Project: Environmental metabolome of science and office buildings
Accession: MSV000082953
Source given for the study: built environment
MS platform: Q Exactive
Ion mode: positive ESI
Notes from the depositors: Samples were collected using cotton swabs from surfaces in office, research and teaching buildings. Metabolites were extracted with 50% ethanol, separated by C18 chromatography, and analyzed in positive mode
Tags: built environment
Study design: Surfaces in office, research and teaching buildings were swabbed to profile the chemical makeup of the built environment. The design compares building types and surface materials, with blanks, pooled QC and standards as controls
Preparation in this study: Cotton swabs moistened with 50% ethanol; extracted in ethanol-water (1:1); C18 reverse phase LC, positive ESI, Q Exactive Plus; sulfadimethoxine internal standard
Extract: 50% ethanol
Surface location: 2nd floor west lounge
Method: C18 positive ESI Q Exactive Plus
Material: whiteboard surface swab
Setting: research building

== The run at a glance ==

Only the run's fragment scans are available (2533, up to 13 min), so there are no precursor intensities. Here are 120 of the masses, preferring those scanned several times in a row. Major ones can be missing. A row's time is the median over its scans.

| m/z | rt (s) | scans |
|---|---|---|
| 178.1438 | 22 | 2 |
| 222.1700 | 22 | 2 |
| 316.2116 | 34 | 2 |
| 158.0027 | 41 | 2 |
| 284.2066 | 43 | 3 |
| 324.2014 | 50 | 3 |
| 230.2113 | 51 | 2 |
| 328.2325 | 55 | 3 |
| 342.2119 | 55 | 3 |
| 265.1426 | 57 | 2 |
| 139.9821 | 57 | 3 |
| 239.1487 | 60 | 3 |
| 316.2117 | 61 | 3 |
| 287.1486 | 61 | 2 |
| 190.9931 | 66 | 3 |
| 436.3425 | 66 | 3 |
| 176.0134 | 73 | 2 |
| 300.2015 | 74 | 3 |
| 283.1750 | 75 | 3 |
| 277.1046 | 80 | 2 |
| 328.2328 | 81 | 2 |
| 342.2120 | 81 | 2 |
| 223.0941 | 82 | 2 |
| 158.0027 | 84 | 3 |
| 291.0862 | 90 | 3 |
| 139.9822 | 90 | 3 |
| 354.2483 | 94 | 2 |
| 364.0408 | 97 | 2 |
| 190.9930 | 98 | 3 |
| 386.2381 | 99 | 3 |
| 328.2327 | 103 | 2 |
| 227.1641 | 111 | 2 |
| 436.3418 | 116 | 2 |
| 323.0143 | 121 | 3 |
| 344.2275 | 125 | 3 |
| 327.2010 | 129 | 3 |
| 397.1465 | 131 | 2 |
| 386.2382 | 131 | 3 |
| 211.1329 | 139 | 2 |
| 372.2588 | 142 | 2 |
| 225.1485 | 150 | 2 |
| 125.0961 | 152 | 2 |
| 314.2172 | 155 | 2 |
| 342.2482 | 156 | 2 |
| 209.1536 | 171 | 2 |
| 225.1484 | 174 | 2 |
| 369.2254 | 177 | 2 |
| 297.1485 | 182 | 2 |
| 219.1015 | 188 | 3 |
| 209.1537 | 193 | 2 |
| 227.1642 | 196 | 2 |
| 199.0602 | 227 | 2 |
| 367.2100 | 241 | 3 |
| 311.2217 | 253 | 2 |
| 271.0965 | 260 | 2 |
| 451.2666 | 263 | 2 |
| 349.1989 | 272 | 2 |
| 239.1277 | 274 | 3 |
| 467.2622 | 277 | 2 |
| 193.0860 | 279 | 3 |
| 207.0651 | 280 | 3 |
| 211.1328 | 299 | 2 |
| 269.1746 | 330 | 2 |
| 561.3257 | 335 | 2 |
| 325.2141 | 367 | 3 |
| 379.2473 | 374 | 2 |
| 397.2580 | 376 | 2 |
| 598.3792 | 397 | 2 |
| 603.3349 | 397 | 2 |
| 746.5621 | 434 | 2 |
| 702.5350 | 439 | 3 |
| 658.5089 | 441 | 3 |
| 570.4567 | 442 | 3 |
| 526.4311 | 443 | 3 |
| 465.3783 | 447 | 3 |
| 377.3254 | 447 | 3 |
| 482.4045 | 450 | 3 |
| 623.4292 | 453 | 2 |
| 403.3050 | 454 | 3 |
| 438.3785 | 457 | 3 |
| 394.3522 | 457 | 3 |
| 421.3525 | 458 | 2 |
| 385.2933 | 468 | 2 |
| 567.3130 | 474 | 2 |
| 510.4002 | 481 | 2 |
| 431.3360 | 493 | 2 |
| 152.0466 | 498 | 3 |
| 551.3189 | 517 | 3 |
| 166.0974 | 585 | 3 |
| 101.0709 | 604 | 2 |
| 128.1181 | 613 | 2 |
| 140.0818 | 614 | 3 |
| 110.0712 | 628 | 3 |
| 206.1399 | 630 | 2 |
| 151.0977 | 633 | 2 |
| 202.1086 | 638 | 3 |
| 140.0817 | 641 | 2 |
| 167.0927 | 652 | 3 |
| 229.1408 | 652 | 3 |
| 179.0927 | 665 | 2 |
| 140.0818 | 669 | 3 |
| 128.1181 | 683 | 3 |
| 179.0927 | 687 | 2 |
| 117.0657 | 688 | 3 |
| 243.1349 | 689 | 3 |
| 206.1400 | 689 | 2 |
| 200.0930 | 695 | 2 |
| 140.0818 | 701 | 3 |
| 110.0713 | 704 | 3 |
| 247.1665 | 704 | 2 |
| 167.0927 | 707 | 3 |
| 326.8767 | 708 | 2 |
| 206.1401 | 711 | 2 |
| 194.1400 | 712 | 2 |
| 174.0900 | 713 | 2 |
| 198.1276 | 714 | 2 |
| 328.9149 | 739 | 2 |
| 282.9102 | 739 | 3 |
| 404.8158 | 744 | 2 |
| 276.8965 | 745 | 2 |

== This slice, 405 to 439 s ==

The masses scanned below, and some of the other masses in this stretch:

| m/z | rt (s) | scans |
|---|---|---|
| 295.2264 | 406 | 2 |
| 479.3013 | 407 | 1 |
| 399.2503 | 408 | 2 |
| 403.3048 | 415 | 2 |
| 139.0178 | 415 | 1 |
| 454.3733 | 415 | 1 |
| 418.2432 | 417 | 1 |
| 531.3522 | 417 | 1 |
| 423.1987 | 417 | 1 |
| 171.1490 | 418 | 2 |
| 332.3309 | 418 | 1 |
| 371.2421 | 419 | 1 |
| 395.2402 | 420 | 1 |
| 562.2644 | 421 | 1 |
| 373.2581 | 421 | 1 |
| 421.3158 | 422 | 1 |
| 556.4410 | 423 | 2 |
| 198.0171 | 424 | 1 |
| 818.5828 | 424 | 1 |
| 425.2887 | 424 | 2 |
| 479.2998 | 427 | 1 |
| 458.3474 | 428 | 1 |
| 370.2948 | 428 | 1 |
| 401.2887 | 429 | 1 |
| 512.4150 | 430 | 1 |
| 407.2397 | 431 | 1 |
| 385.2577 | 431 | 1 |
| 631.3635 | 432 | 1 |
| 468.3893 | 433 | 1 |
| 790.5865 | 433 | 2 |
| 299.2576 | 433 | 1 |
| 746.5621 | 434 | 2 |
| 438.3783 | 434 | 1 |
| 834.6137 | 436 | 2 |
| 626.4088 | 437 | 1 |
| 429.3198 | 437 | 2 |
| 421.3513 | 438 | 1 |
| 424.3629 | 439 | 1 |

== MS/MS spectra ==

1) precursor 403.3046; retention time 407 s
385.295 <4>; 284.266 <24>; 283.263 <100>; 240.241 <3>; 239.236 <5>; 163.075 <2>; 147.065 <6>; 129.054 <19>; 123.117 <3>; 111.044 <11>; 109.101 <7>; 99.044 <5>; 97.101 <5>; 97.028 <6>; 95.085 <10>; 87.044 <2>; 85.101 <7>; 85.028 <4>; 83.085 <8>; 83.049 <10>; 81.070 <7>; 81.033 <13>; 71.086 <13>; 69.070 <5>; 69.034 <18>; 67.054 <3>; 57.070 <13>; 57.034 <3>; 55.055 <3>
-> C22H43O6+; most likely C22H42O6 as [M+H]+. No structure assigned.
Fragment ions:
- m/z 57.070 C4H9+
- m/z 69.034 C4H5O+
- m/z 69.070 C5H9+
- m/z 71.086 C5H11+
- m/z 81.033 C5H5O+
- m/z 81.070 C6H9+
- m/z 83.049 C5H7O+
- m/z 83.085 C6H11+
- m/z 85.028 C4H5O2+
- m/z 85.101 C6H13+
- m/z 95.085 C7H11+
- m/z 97.028 C5H5O2+
- m/z 97.101 C7H13+
- m/z 99.044 C5H7O2+
- m/z 109.101 C8H13+
- m/z 111.044 C6H7O2+
- m/z 129.054 C6H9O3+
- m/z 147.065 C6H11O4+
- m/z 239.236 C16H31O+
- m/z 283.263 C18H35O2+
Candidates for C22H42O6 [M+H]+, with the chance of each:
- 11% Span 40, CCCCCCCCCCCCCCCC(=O)OCC(O)C1OCC(O)C1O
- 89% none of these

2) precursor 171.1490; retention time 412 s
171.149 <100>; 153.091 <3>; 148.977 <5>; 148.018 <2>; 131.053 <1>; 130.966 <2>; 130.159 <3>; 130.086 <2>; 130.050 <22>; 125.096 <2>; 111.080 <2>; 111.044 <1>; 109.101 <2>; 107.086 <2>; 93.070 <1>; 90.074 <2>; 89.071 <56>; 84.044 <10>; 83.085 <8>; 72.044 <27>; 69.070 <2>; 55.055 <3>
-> C9H19N2O+; most likely C9H18N2O as [M+H]+. No structure assigned.
Fragment ions:
- m/z 55.055 C4H7+
- m/z 72.044 C3H6NO+
- m/z 83.085 C6H11+
- m/z 84.044 C4H6NO+
- m/z 89.071 C3H9N2O+
- m/z 171.149 C9H19N2O+ (precursor)
Candidates for C9H18N2O [M+H]+, with the chance of each:
- 14% 3-Cyclohexyl-1,1-dimethylurea, CN(C)C(=O)NC1CCCCC1
- 86% none of these

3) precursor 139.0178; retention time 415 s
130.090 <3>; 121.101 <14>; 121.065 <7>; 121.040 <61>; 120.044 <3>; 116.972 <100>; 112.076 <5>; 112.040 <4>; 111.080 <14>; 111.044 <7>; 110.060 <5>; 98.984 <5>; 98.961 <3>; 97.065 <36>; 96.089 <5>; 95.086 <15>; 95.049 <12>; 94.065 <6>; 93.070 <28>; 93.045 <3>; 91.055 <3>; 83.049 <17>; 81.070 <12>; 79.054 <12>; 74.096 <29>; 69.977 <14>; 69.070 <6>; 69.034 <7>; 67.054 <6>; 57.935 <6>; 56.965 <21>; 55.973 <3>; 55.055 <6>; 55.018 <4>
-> Low-mass fragments fit 55.055 C4H7+. Formula: undetermined. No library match.

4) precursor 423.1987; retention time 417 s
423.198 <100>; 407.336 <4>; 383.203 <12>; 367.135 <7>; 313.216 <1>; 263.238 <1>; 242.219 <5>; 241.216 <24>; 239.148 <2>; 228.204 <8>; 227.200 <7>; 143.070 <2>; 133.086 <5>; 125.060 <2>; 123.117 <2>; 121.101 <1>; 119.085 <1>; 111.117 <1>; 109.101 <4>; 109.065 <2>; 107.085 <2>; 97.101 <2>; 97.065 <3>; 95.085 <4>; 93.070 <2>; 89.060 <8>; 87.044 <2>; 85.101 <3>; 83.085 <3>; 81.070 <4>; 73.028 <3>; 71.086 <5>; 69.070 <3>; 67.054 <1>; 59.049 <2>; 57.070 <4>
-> C20H32NaO8+; most likely C20H32O8 as [M+Na]+. No structure assigned. Another ion of the same compound would help confirm this.
Fragment ions:
- m/z 57.070 C4H9+
- m/z 59.049 C3H7O+
- m/z 67.054 C5H7+
- m/z 69.070 C5H9+
- m/z 71.086 C5H11+
- m/z 73.028 C3H5O2+
- m/z 81.070 C6H9+
- m/z 83.085 C6H11+
- m/z 85.101 C6H13+
- m/z 87.044 C4H7O2+
- m/z 89.060 C4H9O2+
- m/z 93.070 C7H9+
- m/z 95.085 C7H11+
- m/z 97.065 C6H9O+
- m/z 97.101 C7H13+
- m/z 107.085 C8H11+
- m/z 109.065 C7H9O+
- m/z 109.101 C8H13+
- m/z 111.117 C8H15+
- m/z 119.085 C9H11+
- m/z 121.101 C9H13+
- m/z 123.117 C9H15+
- m/z 125.060 C7H9O2+
- m/z 133.086 C6H13O3+
- m/z 143.070 C7H11O3+
- m/z 227.200 C14H27O2+
- m/z 239.148 C10H23O6+
- m/z 241.216 C15H29O2+
- m/z 367.135 C16H24NaO8+
- m/z 423.198 C20H32NaO8+ (precursor)

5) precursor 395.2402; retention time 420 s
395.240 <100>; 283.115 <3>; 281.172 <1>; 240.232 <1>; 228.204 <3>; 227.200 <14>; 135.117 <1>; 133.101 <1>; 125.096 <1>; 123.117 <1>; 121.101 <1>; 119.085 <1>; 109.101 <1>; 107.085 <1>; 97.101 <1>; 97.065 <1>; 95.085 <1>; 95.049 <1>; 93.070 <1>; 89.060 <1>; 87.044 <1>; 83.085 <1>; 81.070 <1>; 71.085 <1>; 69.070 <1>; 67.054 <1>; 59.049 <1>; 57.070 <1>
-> Best ion formula, uncertain: C20H36NaO6+.
Fragment ions:
- m/z 57.070 C4H9+
- m/z 59.049 C3H7O+
- m/z 67.054 C5H7+
- m/z 69.070 C5H9+
- m/z 71.085 C5H11+
- m/z 81.070 C6H9+
- m/z 83.085 C6H11+
- m/z 87.044 C4H7O2+
- m/z 89.060 C4H9O2+
- m/z 93.070 C7H9+
- m/z 95.049 C6H7O+
- m/z 95.085 C7H11+
- m/z 97.065 C6H9O+
- m/z 97.101 C7H13+
- m/z 107.085 C8H11+
- m/z 109.101 C8H13+
- m/z 121.101 C9H13+
- m/z 123.117 C9H15+
- m/z 133.101 C10H13+
- m/z 135.117 C10H15+
- m/z 227.200 C14H27O2+
- m/z 281.172 C14H26NaO4+
- m/z 283.115 C12H20NaO6+
- m/z 395.240 C20H36NaO6+ (precursor)

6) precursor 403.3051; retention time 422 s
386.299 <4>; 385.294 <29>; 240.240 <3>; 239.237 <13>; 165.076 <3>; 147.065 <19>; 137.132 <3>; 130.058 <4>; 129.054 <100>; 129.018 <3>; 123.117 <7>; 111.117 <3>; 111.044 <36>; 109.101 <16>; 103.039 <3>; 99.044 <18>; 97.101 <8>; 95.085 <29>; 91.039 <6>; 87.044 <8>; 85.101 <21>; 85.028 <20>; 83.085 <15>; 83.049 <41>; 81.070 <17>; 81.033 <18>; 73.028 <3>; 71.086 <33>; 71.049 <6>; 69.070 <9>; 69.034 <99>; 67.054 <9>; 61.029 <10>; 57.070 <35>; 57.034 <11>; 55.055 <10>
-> Tentatively Span 40, CCCCCCCCCCCCCCCC(=O)OCC(O)C1OCC(O)C1O or a related isomer (C22H42O6, [M+H]+).
Fragment ions:
- m/z 55.055 C4H7+
- m/z 57.034 C3H5O+
- m/z 57.070 C4H9+
- m/z 61.029 C2H5O2+
- m/z 67.054 C5H7+
- m/z 69.034 C4H5O+
- m/z 69.070 C5H9+
- m/z 71.049 C4H7O+
- m/z 71.086 C5H11+
- m/z 81.033 C5H5O+
- m/z 81.070 C6H9+
- m/z 83.049 C5H7O+
- m/z 83.085 C6H11+
- m/z 85.028 C4H5O2+
- m/z 85.101 C6H13+
- m/z 87.044 C4H7O2+
- m/z 91.039 C3H7O3+
- m/z 95.085 C7H11+
- m/z 97.101 C7H13+
- m/z 99.044 C5H7O2+
- m/z 109.101 C8H13+
- m/z 111.044 C6H7O2+
- m/z 123.117 C9H15+
- m/z 129.054 C6H9O3+
- m/z 147.065 C6H11O4+
- m/z 239.237 C16H31O+
- m/z 385.294 C22H41O5+

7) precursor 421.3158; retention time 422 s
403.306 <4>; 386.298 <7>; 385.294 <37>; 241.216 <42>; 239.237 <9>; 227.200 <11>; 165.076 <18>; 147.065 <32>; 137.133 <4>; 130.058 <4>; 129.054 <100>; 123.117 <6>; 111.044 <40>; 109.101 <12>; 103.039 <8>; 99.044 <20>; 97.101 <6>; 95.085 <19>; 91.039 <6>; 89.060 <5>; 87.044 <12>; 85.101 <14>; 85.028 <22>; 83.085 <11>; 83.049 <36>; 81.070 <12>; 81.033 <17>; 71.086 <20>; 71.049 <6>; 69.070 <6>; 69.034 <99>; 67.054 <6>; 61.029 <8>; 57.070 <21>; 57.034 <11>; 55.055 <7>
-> C22H45O7+; most likely C22H44O7 as [M+H]+. No structure assigned.
Fragment ions:
- m/z 55.055 C4H7+
- m/z 57.034 C3H5O+
- m/z 57.070 C4H9+
- m/z 61.029 C2H5O2+
- m/z 67.054 C5H7+
- m/z 69.034 C4H5O+
- m/z 69.070 C5H9+
- m/z 71.049 C4H7O+
- m/z 71.086 C5H11+
- m/z 81.033 C5H5O+
- m/z 81.070 C6H9+
- m/z 83.049 C5H7O+
- m/z 83.085 C6H11+
- m/z 85.028 C4H5O2+
- m/z 85.101 C6H13+
- m/z 87.044 C4H7O2+
- m/z 89.060 C4H9O2+
- m/z 91.039 C3H7O3+
- m/z 95.085 C7H11+
- m/z 97.101 C7H13+
- m/z 99.044 C5H7O2+
- m/z 103.039 C4H7O3+
- m/z 109.101 C8H13+
- m/z 111.044 C6H7O2+
- m/z 123.117 C9H15+
- m/z 129.054 C6H9O3+
- m/z 137.133 C10H17+
- m/z 147.065 C6H11O4+
- m/z 165.076 C6H13O5+
- m/z 227.200 C14H27O2+
- m/z 239.237 C16H31O+
- m/z 241.216 C15H29O2+
- m/z 385.294 C22H41O5+
Candidates for C22H44O7 [M+H]+, with the chance of each:
- 19% 2,3,4,5,6-pentahydroxyhexyl hexadecanoate, CCCCCCCCCCCCCCCC(=O)OCC(O)C(O)C(O)C(O)CO
- 11% CCCCCCCCCCCCCCCC(=O)OC(C(O)CO)C(O)C(O)CO
- 70% none of these

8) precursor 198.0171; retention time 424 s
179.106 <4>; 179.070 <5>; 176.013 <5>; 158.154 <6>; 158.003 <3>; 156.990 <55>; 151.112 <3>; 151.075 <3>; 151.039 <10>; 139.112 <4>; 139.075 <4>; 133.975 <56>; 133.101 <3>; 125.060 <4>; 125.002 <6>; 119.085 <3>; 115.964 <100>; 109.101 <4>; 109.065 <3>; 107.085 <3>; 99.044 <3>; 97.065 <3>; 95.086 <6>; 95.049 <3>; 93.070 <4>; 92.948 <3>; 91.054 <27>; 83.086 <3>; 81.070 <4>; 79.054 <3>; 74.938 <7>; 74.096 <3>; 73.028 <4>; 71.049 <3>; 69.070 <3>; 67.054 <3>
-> Formula: undetermined. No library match.

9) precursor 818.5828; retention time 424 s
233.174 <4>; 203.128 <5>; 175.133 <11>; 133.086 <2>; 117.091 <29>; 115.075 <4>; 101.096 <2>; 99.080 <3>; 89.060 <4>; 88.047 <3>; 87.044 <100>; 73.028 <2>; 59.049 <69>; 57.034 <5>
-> Best ion formula, uncertain: C40H84NO15+. This spectrum alone may not be enough to confirm it.
Fragment ions:
- m/z 57.034 C3H5O+
- m/z 59.049 C3H7O+
- m/z 87.044 C4H7O2+
- m/z 89.060 C4H9O2+
- m/z 115.075 C6H11O2+
- m/z 117.091 C6H13O2+
- m/z 175.133 C9H19O3+
- m/z 203.128 C10H19O4+
- m/z 233.174 C12H25O4+
Candidates for C40H80O15 [M+NH4]+, with the chance of each:
- 48% CCCCCCCCCCCCCC(=O)OCCOCCOCCOCCOCCOCCOCCOCCOCCOCCOCCOCCOCCO
- 52% none of these

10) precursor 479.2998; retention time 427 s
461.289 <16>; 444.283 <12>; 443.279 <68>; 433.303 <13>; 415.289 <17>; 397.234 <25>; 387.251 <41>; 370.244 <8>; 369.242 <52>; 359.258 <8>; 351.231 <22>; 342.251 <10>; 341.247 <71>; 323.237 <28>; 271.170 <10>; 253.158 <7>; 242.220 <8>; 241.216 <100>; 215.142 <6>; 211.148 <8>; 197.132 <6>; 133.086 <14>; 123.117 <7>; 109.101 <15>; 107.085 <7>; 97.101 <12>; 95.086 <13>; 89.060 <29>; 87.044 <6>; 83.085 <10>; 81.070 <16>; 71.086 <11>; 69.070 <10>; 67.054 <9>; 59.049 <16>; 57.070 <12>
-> C27H43O7+; most likely C27H42O7 as [M+H]+. No structure assigned.
Fragment ions:
- m/z 57.070 C4H9+
- m/z 59.049 C3H7O+
- m/z 67.054 C5H7+
- m/z 69.070 C5H9+
- m/z 71.086 C5H11+
- m/z 81.070 C6H9+
- m/z 83.085 C6H11+
- m/z 87.044 C4H7O2+
- m/z 95.086 C7H11+
- m/z 97.101 C7H13+
- m/z 107.085 C8H11+
- m/z 109.101 C8H13+
- m/z 123.117 C9H15+
- m/z 197.132 C15H17+
- m/z 211.148 C16H19+
- m/z 215.142 C15H19O+
- m/z 241.216 C15H29O2+
- m/z 253.158 C18H21O+
- m/z 271.170 C18H23O2+
- m/z 341.247 C23H33O2+
- m/z 351.231 C24H31O2+
- m/z 359.258 C23H35O3+
- m/z 369.242 C24H33O3+
- m/z 387.251 C24H35O4+
- m/z 443.279 C27H39O5+
- m/z 461.289 C27H41O6+
Candidates for C27H42O7 [M+H]+, with the chance of each:
- 21% CC(CCC(=O)OCC(O)CO)C1CCC2C3C(=O)CC4CC(O)CCC4(C)C3CC(=O)C12C
- 3% CC(CCC(=O)OCC(O)CO)C1CCC2C3CCC4CC(O)CCC4(C)C3=C(O)C(=O)C12C (in silico)
- 76% none of these

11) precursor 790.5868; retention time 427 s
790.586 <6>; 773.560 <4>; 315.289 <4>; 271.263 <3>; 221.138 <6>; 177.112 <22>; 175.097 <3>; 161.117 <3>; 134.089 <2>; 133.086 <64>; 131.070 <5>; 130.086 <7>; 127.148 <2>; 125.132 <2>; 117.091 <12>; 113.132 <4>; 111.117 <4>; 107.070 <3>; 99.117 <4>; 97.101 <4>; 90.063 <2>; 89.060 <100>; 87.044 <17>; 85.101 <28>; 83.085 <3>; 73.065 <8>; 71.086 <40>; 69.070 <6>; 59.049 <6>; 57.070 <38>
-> C39H84NO14+; most likely C39H80O14 as [M+NH4]+. No structure assigned. Class: Organooxygen compounds.
Fragment ions:
- m/z 57.070 C4H9+
- m/z 59.049 C3H7O+
- m/z 69.070 C5H9+
- m/z 71.086 C5H11+
- m/z 73.065 C4H9O+
- m/z 85.101 C6H13+
- m/z 87.044 C4H7O2+
- m/z 89.060 C4H9O2+
- m/z 97.101 C7H13+
- m/z 99.117 C7H15+
- m/z 113.132 C8H17+
- m/z 117.091 C6H13O2+
- m/z 131.070 C6H11O3+
- m/z 133.086 C6H13O3+
- m/z 177.112 C8H17O4+
- m/z 221.138 C10H21O5+
- m/z 315.289 C19H39O3+
- m/z 790.586 C39H84NO14+ (precursor)
Candidates for C39H80O14 [M+NH4]+, with the chance of each:
- 26% CCCCCCCCCCCCCOCCOCCOCCOCCOCCOCCOCCOCCOCCOCCOCCOCCOCCO
- 5% CC(C)CCCCCCCCCCOCCOCCOCCOCCOCCOCCOCCOCCOCCOCCOCCOCCOCCO
- 69% none of these

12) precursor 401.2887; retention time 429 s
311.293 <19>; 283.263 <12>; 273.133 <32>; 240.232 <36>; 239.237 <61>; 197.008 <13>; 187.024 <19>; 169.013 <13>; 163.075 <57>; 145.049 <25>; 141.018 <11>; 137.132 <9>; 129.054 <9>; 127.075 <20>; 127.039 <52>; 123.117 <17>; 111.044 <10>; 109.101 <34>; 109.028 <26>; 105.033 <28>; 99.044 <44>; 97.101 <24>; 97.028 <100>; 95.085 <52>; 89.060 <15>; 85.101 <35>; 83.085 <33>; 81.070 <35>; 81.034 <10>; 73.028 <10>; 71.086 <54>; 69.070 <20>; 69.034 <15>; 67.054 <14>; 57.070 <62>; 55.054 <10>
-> Ion formula C22H41O6+; adduct and structure open.
Fragment ions:
- m/z 55.054 C4H7+
- m/z 57.070 C4H9+
- m/z 67.054 C5H7+
- m/z 69.034 C4H5O+
- m/z 69.070 C5H9+
- m/z 71.086 C5H11+
- m/z 73.028 C3H5O2+
- m/z 81.034 C5H5O+
- m/z 81.070 C6H9+
- m/z 83.085 C6H11+
- m/z 85.101 C6H13+
- m/z 95.085 C7H11+
- m/z 97.028 C5H5O2+
- m/z 97.101 C7H13+
- m/z 99.044 C5H7O2+
- m/z 105.033 C7H5O+
- m/z 109.028 C6H5O2+
- m/z 109.101 C8H13+
- m/z 111.044 C6H7O2+
- m/z 123.117 C9H15+
- m/z 127.039 C6H7O3+
- m/z 127.075 C7H11O2+
- m/z 129.054 C6H9O3+
- m/z 137.132 C10H17+
- m/z 141.018 C6H5O4+
- m/z 145.049 C6H9O4+
- m/z 163.075 C10H11O2+
- m/z 239.237 C16H31O+
- m/z 273.133 C13H21O6+
- m/z 283.263 C18H35O2+
- m/z 311.293 C20H39O2+

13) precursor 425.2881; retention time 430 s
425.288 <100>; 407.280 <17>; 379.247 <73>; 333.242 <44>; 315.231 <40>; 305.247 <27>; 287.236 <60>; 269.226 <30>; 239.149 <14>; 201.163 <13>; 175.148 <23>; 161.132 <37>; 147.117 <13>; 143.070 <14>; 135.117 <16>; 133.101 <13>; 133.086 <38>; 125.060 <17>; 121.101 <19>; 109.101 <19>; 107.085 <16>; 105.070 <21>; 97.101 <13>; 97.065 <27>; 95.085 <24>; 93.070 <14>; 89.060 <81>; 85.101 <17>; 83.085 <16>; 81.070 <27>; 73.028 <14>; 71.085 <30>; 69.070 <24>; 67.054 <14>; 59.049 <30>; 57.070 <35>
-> C24H41O6+; most likely C24H40O6 as [M+H]+. No structure assigned.
Fragment ions:
- m/z 57.070 C4H9+
- m/z 59.049 C3H7O+
- m/z 67.054 C5H7+
- m/z 69.070 C5H9+
- m/z 71.085 C5H11+
- m/z 73.028 C3H5O2+
- m/z 81.070 C6H9+
- m/z 83.085 C6H11+
- m/z 85.101 C6H13+
- m/z 93.070 C7H9+
- m/z 95.085 C7H11+
- m/z 97.065 C6H9O+
- m/z 97.101 C7H13+
- m/z 105.070 C8H9+
- m/z 107.085 C8H11+
- m/z 109.101 C8H13+
- m/z 121.101 C9H13+
- m/z 125.060 C7H9O2+
- m/z 133.101 C10H13+
- m/z 135.117 C10H15+
- m/z 143.070 C7H11O3+
- m/z 147.117 C11H15+
- m/z 161.132 C12H17+
- m/z 175.148 C13H19+
- m/z 201.163 C15H21+
- m/z 239.149 C10H23O6+
- m/z 287.236 C20H31O+
- m/z 305.247 C20H33O2+
- m/z 315.231 C21H31O2+
- m/z 333.242 C21H33O3+
- m/z 379.247 C22H35O5+
- m/z 407.280 C24H39O5+
- m/z 425.288 C24H41O6+ (precursor)

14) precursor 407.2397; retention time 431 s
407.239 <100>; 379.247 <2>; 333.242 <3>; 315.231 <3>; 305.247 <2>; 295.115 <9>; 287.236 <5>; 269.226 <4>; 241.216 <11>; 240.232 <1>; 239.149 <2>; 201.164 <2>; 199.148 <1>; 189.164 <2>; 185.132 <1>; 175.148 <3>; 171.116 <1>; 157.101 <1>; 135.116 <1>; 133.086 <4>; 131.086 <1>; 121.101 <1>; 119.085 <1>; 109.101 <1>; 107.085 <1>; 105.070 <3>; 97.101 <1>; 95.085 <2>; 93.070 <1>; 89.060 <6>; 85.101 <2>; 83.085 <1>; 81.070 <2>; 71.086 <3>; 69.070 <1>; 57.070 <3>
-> Best ion formula, uncertain: C21H36NaO6+.
Fragment ions:
- m/z 57.070 C4H9+
- m/z 69.070 C5H9+
- m/z 71.086 C5H11+
- m/z 81.070 C6H9+
- m/z 83.085 C6H11+
- m/z 85.101 C6H13+
- m/z 93.070 C7H9+
- m/z 95.085 C7H11+
- m/z 97.101 C7H13+
- m/z 105.070 C8H9+
- m/z 107.085 C8H11+
- m/z 109.101 C8H13+
- m/z 119.085 C9H11+
- m/z 121.101 C9H13+
- m/z 131.086 C10H11+
- m/z 135.116 C10H15+
- m/z 157.101 C12H13+
- m/z 171.116 C13H15+
- m/z 175.148 C13H19+
- m/z 185.132 C14H17+
- m/z 189.164 C14H21+
- m/z 199.148 C15H19+
- m/z 201.164 C15H21+
- m/z 239.149 C10H23O6+
- m/z 241.216 C15H29O2+
- m/z 269.226 C20H29+
- m/z 287.236 C20H31O+
- m/z 295.115 C13H20NaO6+
- m/z 305.247 C20H33O2+
- m/z 315.231 C21H31O2+
- m/z 333.242 C21H33O3+
- m/z 379.247 C20H36NaO5+
- m/z 407.239 C21H36NaO6+ (precursor)

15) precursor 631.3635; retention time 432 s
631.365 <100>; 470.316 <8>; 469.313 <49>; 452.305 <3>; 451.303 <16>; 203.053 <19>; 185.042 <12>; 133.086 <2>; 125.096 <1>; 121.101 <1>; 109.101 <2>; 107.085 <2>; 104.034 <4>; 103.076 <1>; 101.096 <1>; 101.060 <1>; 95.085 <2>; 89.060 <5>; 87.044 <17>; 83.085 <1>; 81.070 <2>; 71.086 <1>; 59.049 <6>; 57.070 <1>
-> Best ion formula, uncertain: C30H56NaO12+. Another ion of the same compound would help confirm this.
Fragment ions:
- m/z 59.049 C3H7O+
- m/z 87.044 C4H7O2+
- m/z 89.060 C4H9O2+
- m/z 185.042 C6H10NaO5+
- m/z 203.053 C6H12NaO6+
- m/z 451.303 C24H44NaO6+
- m/z 469.313 C24H46NaO7+
- m/z 631.365 C30H56NaO12+ (precursor)

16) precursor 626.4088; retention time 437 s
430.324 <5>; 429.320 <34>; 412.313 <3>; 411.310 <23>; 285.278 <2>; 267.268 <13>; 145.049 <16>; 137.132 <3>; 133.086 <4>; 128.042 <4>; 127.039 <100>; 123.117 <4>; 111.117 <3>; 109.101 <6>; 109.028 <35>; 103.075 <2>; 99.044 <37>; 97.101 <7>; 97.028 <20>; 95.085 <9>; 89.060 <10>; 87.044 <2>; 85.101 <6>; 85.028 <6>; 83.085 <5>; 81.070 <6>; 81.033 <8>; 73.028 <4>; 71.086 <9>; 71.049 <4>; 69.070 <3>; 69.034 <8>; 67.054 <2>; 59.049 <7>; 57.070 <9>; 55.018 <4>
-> Tentatively CCCCCCCCCCCCCCCCCC(=O)OCC1OC(OC2OC(CO)C(O)C(O)C2O)C(O)C(O)C1O or a related isomer (C30H56O12, [M+NH4]+).
Fragment ions:
- m/z 57.070 C4H9+
- m/z 59.049 C3H7O+
- m/z 69.034 C4H5O+
- m/z 71.086 C5H11+
- m/z 81.033 C5H5O+
- m/z 81.070 C6H9+
- m/z 83.085 C6H11+
- m/z 85.028 C4H5O2+
- m/z 85.101 C6H13+
- m/z 89.060 C4H9O2+
- m/z 95.085 C7H11+
- m/z 97.028 C5H5O2+
- m/z 97.101 C7H13+
- m/z 99.044 C5H7O2+
- m/z 109.028 C6H5O2+
- m/z 109.101 C8H13+
- m/z 123.117 C9H15+
- m/z 127.039 C6H7O3+
- m/z 133.086 C6H13O3+
- m/z 145.049 C6H9O4+
- m/z 267.268 C18H35O+
- m/z 429.320 C24H45O6+

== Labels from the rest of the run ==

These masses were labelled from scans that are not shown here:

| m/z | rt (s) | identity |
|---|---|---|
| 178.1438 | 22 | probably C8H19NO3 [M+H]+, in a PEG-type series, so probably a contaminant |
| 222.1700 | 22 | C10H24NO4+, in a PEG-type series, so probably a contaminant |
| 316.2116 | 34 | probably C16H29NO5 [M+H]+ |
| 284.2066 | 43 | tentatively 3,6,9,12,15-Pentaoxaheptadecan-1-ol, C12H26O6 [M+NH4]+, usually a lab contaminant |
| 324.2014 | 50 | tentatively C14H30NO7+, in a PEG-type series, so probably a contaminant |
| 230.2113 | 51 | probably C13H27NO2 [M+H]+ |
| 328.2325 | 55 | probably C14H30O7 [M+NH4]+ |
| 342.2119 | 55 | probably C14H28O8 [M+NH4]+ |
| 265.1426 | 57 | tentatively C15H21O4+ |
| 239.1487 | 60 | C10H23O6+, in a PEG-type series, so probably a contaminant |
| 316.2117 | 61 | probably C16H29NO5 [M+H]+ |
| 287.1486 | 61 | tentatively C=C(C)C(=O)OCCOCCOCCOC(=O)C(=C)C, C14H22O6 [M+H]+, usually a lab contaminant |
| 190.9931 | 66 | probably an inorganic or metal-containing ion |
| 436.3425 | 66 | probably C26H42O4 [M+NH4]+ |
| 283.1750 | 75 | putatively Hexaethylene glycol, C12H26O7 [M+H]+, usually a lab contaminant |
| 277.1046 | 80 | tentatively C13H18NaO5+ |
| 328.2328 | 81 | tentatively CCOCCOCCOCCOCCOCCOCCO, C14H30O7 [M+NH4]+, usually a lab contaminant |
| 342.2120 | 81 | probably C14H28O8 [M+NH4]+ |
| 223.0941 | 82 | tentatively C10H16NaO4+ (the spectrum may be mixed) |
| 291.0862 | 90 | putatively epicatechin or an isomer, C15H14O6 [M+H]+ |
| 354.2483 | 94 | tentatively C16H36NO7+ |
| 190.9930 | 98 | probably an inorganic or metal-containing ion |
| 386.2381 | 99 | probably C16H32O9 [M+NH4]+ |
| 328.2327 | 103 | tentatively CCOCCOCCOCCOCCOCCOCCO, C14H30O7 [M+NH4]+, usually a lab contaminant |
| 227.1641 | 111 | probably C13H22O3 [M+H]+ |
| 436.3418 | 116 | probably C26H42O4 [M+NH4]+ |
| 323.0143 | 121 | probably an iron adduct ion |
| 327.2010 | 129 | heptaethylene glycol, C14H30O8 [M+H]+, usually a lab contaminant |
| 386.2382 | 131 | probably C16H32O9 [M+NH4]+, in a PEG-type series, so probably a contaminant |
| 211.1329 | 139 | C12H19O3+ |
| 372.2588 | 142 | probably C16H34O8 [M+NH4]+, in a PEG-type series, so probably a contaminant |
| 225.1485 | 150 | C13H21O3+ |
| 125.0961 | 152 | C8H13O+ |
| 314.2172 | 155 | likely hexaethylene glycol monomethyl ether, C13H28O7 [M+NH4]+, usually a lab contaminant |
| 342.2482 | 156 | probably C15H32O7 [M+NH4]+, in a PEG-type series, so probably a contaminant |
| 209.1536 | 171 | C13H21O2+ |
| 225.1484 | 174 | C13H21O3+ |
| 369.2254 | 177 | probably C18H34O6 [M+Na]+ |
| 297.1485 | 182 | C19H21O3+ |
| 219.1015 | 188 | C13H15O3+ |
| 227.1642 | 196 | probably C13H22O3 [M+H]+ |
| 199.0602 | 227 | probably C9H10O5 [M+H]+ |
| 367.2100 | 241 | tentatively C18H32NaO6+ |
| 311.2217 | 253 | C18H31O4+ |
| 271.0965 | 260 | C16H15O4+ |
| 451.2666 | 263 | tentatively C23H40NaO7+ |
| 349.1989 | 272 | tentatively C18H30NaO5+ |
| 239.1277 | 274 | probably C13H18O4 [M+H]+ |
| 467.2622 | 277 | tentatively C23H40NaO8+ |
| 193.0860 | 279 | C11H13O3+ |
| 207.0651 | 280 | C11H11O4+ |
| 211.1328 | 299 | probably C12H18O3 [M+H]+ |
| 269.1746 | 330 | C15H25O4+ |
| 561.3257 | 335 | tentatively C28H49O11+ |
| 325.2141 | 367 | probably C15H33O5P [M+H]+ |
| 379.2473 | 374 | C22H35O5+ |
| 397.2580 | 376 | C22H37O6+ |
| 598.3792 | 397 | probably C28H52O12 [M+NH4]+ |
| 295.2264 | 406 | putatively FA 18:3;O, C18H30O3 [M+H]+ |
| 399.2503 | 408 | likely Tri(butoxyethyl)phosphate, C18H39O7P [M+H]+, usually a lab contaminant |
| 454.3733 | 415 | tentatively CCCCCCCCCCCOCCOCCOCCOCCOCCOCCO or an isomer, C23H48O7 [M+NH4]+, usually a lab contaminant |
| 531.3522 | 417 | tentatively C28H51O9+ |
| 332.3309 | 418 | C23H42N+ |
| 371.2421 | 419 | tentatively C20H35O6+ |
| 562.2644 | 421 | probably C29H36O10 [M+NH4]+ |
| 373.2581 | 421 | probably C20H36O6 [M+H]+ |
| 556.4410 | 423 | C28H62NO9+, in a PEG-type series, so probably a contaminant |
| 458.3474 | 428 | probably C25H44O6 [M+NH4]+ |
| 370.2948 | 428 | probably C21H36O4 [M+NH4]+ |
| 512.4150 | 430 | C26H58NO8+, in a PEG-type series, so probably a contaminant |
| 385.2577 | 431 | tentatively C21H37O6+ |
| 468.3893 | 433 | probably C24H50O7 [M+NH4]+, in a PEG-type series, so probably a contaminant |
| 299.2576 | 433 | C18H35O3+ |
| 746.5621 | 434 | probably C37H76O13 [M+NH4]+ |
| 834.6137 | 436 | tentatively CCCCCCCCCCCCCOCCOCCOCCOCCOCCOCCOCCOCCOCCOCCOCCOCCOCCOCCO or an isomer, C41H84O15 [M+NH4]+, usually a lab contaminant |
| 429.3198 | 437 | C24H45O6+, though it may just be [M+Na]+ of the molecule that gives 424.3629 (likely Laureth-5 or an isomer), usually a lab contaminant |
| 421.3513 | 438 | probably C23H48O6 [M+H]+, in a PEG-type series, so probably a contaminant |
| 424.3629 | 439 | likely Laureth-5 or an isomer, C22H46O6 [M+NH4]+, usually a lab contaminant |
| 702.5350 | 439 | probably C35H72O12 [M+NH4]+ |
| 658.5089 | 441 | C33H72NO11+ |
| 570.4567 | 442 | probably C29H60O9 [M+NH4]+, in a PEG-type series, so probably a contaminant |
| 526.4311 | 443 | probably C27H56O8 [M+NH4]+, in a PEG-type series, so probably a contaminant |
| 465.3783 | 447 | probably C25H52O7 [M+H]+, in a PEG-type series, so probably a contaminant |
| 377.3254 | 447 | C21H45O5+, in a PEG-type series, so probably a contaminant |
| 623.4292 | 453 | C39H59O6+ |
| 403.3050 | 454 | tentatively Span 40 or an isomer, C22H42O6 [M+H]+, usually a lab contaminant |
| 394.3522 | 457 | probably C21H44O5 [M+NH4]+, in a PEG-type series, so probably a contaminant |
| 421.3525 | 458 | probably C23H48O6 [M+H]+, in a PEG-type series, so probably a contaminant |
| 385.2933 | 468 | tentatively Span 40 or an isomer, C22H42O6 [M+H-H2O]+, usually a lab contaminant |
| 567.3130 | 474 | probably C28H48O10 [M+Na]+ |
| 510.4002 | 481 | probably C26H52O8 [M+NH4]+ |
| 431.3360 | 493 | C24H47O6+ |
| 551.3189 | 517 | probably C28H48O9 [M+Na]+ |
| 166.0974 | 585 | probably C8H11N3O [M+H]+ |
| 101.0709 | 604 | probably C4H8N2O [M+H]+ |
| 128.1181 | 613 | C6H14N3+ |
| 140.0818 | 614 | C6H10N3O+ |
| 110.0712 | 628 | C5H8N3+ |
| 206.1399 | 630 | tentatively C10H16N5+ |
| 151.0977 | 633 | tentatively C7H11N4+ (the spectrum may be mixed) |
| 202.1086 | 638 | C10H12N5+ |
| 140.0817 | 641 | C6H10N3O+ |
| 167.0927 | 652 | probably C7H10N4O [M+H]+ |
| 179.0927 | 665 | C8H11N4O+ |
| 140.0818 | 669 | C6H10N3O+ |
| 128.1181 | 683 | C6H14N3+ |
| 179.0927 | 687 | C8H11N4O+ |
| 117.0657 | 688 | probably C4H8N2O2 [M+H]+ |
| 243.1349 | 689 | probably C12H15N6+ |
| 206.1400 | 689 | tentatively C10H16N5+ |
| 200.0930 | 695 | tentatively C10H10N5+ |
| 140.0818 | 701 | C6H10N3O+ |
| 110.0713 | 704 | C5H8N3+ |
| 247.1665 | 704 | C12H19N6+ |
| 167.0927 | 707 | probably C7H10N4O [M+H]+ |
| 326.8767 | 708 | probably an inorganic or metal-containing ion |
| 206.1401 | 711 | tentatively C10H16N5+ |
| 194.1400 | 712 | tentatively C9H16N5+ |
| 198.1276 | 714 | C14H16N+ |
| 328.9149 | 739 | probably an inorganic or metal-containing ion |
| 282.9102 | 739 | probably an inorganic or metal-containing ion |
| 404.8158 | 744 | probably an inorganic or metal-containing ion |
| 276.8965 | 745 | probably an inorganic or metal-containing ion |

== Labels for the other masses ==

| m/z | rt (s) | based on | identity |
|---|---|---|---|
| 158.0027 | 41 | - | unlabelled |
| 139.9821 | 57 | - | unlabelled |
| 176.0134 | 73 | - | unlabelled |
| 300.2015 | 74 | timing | probably [M+NH4]+ of the molecule that gives 283.1750 (putatively Hexaethylene glycol), usually a lab contaminant |
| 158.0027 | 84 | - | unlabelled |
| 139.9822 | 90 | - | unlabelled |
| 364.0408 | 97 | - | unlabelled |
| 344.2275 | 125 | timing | probably [M+NH4]+ of the molecule that gives 327.2010 (heptaethylene glycol), usually a lab contaminant |
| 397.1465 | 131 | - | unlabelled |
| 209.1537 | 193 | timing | probably [M+H-H2O]+ of the molecule that gives 227.1642 (C13H22O3) |
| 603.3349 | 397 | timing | probably [M+Na]+ of the molecule that gives 598.3792 (C28H52O12) |
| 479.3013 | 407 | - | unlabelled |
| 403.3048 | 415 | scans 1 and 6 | tentatively Span 40 or an isomer, C22H42O6 [M+H]+, usually a lab contaminant |
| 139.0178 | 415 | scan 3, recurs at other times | unlabelled (perhaps background, or a peak's tail) |
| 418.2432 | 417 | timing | probably [M+NH4]+ of the molecule that gives 423.1987 (C20H32O8) |
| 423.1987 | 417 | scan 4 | probably C20H32O8 [M+Na]+ |
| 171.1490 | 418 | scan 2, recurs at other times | probably C9H18N2O [M+H]+ (perhaps background, or a peak's tail) |
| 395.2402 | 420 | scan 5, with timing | probably [M+Na]+ of the molecule that gives 373.2581 (C20H36O6) |
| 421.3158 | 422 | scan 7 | probably C22H44O7 [M+H]+ |
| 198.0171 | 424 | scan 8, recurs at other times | unlabelled (perhaps background, or a peak's tail) |
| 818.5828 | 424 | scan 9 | tentatively C40H84NO15+ |
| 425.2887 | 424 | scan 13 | probably C24H40O6 [M+H]+ |
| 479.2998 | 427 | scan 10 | probably C27H42O7 [M+H]+ |
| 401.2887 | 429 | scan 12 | C22H41O6+ |
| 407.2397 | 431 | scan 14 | tentatively C21H36NaO6+ |
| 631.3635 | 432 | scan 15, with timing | probably [M+Na]+ of the molecule that gives 626.4088 (C30H56O12) |
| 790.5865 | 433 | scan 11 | probably C39H80O14 [M+NH4]+ |
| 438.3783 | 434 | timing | probably [M+NH4]+ of the molecule that gives 421.3513 (C23H48O6), in a PEG-type series, so probably a contaminant |
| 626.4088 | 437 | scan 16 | tentatively CCCCCCCCCCCCCCCCCC(=O)OCC1OC(OC2OC(CO)C(O)C(O)C2O)C(O)C(O)C1O or an isomer, C30H56O12 [M+NH4]+ |
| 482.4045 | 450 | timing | probably [M+NH4]+ of the molecule that gives 465.3783 (C25H52O7), in a PEG-type series, so probably a contaminant |
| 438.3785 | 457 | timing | probably [M+NH4]+ of the molecule that gives 421.3525 (C23H48O6), in a PEG-type series, so probably a contaminant |
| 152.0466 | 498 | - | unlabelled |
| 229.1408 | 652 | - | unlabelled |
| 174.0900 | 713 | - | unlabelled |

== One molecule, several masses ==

- At 75 s, 2 masses probably come from one molecule, putatively Hexaethylene glycol (C12H26O7), usually a lab contaminant: 283.1750 [M+H]+ and 300.2015 [M+NH4]+.
- At 129 s, 2 masses probably come from one molecule, heptaethylene glycol (C14H30O8), usually a lab contaminant: 327.2010 [M+H]+ and 344.2275 [M+NH4]+.
- At 196 s, 2 masses probably come from one molecule, C13H22O3: 227.1642 [M+H]+ and 209.1537 [M+H-H2O]+.
- At 397 s, 2 masses probably come from one molecule, C28H52O12: 598.3792 [M+NH4]+ and 603.3349 [M+Na]+.
- At 417 s, 2 masses probably come from one molecule, C20H32O8: 423.1987 [M+Na]+ and 418.2432 [M+NH4]+.
- At 421 s, 2 masses probably come from one molecule, C20H36O6: 373.2581 [M+H]+ and 395.2402 [M+Na]+.
- At 437 s, 2 masses probably come from one molecule, tentatively CCCCCCCCCCCCCCCCCC(=O)OCC1OC(OC2OC(CO)C(O)C(O)C2O)C(O)C(O)C1O or an isomer (C30H56O12): 626.4088 [M+NH4]+ and 631.3635 [M+Na]+.
- At 438 s, 2 masses probably come from one molecule, C23H48O6, in a PEG-type series, so probably a contaminant: 421.3513 [M+H]+ and 438.3783 [M+NH4]+.
- At 447 s, 2 masses probably come from one molecule, C25H52O7, in a PEG-type series, so probably a contaminant: 465.3783 [M+H]+ and 482.4045 [M+NH4]+.
- At 458 s, 2 masses probably come from one molecule, C23H48O6, in a PEG-type series, so probably a contaminant: 421.3525 [M+H]+ and 438.3785 [M+NH4]+.